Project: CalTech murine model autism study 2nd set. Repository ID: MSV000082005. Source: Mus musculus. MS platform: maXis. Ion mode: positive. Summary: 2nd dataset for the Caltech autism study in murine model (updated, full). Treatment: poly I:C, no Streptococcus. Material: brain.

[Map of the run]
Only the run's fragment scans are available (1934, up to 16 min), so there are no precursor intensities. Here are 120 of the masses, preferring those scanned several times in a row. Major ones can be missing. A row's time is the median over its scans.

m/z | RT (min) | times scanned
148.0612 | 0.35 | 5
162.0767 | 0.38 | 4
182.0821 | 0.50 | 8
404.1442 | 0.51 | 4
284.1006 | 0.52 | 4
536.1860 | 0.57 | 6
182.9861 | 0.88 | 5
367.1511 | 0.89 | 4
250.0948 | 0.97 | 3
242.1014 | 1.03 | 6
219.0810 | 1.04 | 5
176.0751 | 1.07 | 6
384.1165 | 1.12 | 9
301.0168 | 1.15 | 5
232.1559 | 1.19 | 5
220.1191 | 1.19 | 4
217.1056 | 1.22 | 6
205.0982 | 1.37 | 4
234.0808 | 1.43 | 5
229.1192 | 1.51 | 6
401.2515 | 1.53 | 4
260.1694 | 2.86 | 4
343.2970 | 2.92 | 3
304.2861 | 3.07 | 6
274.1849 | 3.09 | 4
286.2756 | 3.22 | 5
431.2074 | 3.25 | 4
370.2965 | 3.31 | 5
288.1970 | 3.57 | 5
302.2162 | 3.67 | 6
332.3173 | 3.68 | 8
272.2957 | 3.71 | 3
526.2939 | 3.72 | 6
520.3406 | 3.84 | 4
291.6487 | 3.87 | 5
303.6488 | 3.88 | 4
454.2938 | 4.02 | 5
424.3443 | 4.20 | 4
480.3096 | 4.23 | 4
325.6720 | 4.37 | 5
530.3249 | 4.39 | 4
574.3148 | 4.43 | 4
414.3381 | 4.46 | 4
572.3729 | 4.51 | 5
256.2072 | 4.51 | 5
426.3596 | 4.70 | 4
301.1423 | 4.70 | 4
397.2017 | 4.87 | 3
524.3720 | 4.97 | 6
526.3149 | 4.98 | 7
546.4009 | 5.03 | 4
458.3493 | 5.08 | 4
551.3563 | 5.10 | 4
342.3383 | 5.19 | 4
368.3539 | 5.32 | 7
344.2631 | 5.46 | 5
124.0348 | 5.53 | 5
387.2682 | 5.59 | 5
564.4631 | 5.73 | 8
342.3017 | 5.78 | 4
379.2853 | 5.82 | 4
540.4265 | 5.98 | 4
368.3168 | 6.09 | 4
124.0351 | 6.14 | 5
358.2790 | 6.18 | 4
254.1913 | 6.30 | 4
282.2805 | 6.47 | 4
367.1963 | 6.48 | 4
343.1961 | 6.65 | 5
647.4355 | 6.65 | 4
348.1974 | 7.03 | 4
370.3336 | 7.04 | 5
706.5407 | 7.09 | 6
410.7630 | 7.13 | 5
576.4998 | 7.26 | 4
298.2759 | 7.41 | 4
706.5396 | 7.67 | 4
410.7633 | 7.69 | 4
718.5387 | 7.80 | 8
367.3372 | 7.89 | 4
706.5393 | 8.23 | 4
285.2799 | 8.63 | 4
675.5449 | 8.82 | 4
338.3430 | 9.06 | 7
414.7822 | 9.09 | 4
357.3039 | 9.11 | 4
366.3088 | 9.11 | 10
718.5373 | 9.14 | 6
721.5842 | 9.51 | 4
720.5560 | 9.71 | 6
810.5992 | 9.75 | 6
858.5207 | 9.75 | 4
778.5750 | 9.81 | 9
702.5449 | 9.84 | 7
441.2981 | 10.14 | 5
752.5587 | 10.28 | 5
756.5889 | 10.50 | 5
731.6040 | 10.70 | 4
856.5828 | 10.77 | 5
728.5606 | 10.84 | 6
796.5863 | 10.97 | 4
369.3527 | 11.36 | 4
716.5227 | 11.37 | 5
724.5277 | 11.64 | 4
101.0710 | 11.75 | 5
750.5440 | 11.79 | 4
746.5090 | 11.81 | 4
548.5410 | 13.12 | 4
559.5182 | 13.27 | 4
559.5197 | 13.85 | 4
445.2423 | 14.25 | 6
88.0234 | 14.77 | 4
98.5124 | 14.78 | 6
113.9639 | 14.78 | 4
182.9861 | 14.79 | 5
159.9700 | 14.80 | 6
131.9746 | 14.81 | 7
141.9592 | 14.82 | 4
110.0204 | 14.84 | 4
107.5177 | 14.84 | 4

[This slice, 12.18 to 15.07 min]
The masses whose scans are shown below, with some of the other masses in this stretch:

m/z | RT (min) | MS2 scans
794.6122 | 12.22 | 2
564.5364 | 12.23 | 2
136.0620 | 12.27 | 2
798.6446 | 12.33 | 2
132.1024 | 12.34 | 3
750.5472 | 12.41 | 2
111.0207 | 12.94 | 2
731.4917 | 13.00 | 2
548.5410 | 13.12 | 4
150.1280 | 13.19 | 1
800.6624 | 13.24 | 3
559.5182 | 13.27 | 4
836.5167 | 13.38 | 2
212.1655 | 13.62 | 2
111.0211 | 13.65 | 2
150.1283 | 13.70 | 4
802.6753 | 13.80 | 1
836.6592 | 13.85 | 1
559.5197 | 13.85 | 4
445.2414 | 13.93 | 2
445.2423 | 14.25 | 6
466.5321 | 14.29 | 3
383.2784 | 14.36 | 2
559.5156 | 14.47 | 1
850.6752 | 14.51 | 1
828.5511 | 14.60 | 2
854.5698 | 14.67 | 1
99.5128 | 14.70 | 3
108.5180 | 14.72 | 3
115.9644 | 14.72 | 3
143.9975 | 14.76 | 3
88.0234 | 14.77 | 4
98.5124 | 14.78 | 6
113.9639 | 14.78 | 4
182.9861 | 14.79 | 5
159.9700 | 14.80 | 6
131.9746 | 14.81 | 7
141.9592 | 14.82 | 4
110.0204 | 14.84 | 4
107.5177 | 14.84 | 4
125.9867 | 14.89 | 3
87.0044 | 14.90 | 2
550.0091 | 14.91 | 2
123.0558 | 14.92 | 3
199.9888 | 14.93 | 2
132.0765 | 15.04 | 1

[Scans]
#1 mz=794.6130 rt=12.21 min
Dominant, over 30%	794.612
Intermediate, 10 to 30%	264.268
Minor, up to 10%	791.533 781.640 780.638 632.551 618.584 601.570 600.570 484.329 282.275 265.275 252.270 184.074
Tentatively the lipid PC O-38:5 (C46H84NO7P, [M+H]+). This scan alone may not settle the call. (p = 0.51).
Annotated peaks:
- m/z 794.612 precursor
- m/z 618.584 C40H76NO3+
- m/z 264.268 C18H34N+
- m/z 252.270 C17H34N+
- m/z 184.074 C5H15NO4P+

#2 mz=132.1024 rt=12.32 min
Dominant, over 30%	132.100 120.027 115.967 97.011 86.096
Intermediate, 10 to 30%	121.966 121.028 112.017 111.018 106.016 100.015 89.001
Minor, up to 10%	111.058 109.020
Mass differences fit CH2O2 to 86.096. By mass alone: 86.096 C5H12N+. Commonly read as 86.096 (leucine or isoleucine immonium), though other structures fit. No formula scored well. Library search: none.

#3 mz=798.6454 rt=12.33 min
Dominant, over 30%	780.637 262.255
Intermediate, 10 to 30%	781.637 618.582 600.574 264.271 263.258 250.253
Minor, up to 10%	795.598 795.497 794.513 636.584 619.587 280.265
Tentatively the lipid HexCer 40:2;O3 (C46H87NO9, [M+H]+). (p = 0.58).
Annotated peaks:
- m/z 780.637 C46H86NO8+ (loss of H2O)
- m/z 618.582 C40H76NO3+
- m/z 600.574 C40H74NO2+
- m/z 280.265 C18H34NO+
- m/z 264.271 C18H34N+
- m/z 262.255 C18H32N+
- m/z 250.253 C17H32N+

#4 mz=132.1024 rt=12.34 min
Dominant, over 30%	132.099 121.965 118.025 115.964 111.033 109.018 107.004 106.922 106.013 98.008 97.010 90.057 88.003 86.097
Mass differences fit C3H6 to 90.057, CH2O2 to 86.097. By mass alone: 90.057 C3H8NO2+, 86.097 C5H12N+. Commonly read as 86.097 (leucine or isoleucine immonium), though other structures fit. No formula scored well. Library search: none.

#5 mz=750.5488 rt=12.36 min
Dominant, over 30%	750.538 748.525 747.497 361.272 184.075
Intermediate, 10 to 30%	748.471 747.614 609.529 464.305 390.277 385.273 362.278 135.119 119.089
Best ion formula, uncertain: C43H77NO7P+. This scan alone may not settle the call.

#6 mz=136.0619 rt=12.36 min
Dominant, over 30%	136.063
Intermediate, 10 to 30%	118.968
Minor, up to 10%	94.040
Best ion formula, uncertain: C5H6N5+. This scan alone may not settle the call.

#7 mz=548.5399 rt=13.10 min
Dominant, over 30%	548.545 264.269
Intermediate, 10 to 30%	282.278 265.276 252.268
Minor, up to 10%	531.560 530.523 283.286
Composition C36H70NO2+; not identified further. (p = 1.00). Class: Sphingolipids.
Annotated peaks:
- m/z 548.545 precursor
- m/z 264.269 C18H34N+
- m/z 252.268 C17H34N+

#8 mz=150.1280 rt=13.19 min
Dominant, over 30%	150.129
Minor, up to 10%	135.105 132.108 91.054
Composition C10H16N+; not identified further. (p = 0.98).
Annotated peaks:
- m/z 150.129 precursor
- m/z 135.105 C9H13N+•
- m/z 91.054 C7H7+ (loss of C3H9N)

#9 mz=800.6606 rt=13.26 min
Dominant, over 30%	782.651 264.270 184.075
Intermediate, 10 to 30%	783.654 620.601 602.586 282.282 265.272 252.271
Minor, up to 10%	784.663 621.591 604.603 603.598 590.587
Tentative: HexCer 40:1;O3 (C46H89NO9, [M+H]+). Only the total of carbons and double bonds is known. Class: hexosylceramide.
Annotated peaks:
- m/z 620.601 C40H78NO3+
- m/z 602.586 C40H76NO2+
- m/z 590.587 C39H76NO2+
- m/z 264.270 C18H34N+

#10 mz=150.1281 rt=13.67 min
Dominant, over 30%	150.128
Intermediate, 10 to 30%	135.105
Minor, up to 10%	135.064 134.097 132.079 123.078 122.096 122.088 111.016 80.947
Composition C10H16N+; not identified further. (p = 0.96).
Annotated peaks:
- m/z 150.128 precursor
- m/z 135.105 C9H13N+•
- m/z 134.097 C9H12N+ (loss of CH4)
- m/z 122.096 C8H12N+ (loss of C2H4)

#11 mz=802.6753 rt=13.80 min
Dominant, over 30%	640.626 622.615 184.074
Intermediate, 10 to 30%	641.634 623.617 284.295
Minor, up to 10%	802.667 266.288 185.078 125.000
Mass differences fit C6H10O5 to 640.626, C6H12O6 to 622.615. No formula scored well. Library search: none.

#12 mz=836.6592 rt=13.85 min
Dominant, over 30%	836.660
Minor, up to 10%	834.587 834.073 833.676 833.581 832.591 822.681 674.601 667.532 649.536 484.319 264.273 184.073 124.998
Precursor ion composition C49H91NO7P+; no structure assigned.
Annotated peaks:
- m/z 836.660 precursor
- m/z 667.532 C39H74NO5P+•
- m/z 649.536 C40H74O4P+
- m/z 484.319 C26H47NO5P+
- m/z 184.073 C5H15NO4P+

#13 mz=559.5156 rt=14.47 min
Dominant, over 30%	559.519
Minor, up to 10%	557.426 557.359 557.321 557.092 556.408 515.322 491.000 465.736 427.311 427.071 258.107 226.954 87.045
Best ion formula, uncertain: C34H68N2NaO2+. Another ion of the same compound would help confirm this.

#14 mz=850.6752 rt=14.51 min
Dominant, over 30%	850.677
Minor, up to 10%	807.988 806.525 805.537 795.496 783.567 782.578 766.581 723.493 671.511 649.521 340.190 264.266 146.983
Best ion formula, uncertain: C48H93NNaO9+.

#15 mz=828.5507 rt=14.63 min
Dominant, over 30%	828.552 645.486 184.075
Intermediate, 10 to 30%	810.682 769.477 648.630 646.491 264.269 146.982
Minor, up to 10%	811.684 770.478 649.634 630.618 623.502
Composition C46H80NNaO8P+; not identified further. (p = 0.95). Class: Glycerophospholipids.
Annotated peaks:
- m/z 828.552 precursor
- m/z 770.478 C42H70NNaO8P+ (loss of C4H10)
- m/z 769.477 C43H71NaO8P+ (loss of C3H9N)
- m/z 146.982 C2H5NaO4P+

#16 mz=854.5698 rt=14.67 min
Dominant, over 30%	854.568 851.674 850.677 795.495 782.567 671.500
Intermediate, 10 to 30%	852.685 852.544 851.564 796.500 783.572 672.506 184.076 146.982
Best ion formula, uncertain: C48H82NNaO8P+. (p = 0.75). Class: Glycerophospholipids.
Annotated peaks:
- m/z 854.568 precursor
- m/z 795.495 C45H73NaO8P+ (loss of C3H9N)
- m/z 184.076 C12H10NO+
- m/z 146.982 C2H5NaO4P+

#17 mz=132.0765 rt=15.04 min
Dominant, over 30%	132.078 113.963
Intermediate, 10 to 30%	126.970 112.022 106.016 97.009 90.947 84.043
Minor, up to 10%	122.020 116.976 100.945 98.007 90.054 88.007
Best ion formula, uncertain: C4H10N3O2+. The call may need more than this one scan.

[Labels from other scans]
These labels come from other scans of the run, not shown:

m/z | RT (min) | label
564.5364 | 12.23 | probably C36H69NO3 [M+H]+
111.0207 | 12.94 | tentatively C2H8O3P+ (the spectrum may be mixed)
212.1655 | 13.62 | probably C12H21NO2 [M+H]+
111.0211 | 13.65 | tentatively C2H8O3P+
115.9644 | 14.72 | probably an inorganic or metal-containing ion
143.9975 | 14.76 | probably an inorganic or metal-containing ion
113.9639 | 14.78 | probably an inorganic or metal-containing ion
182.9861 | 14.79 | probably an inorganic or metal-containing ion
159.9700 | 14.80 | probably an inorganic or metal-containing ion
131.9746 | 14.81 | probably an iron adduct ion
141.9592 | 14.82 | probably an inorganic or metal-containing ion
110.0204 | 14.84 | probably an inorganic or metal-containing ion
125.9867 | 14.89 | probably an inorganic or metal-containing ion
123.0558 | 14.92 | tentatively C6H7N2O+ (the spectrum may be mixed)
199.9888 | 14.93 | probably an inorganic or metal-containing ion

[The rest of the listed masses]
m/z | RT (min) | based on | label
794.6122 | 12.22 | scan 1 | tentatively PC O-38:5, C46H84NO7P [M+H]+
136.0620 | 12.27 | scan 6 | tentatively C5H6N5+
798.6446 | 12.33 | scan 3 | tentatively HexCer 40:2;O3, C46H87NO9 [M+H]+
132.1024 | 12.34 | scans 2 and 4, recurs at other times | not assigned (perhaps background, or a peak's tail)
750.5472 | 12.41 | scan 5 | tentatively C43H77NO7P+
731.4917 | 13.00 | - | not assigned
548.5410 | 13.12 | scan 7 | C36H70NO2+
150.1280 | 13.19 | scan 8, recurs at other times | C10H16N+ (perhaps background, or a peak's tail)
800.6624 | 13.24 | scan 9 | tentatively HexCer 40:1;O3 or an isomer, C46H89NO9 [M+H]+
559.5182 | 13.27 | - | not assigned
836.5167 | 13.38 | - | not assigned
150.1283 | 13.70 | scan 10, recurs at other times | C10H16N+ (perhaps background, or a peak's tail)
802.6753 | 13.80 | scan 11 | not assigned
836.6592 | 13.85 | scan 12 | C49H91NO7P+
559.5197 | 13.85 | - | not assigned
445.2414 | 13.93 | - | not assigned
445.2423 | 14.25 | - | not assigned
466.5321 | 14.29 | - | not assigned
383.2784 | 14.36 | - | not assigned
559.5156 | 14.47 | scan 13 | tentatively C34H68N2NaO2+
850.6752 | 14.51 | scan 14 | tentatively C48H93NNaO9+
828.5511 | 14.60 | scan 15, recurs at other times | C46H80NNaO8P+ (perhaps background, or a peak's tail)
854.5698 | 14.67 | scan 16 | tentatively C48H82NNaO8P+
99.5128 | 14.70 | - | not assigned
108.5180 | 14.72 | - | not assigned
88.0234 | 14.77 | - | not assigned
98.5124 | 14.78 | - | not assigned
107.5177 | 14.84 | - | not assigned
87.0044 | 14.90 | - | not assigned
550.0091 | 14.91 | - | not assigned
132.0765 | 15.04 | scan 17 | tentatively C4H10N3O2+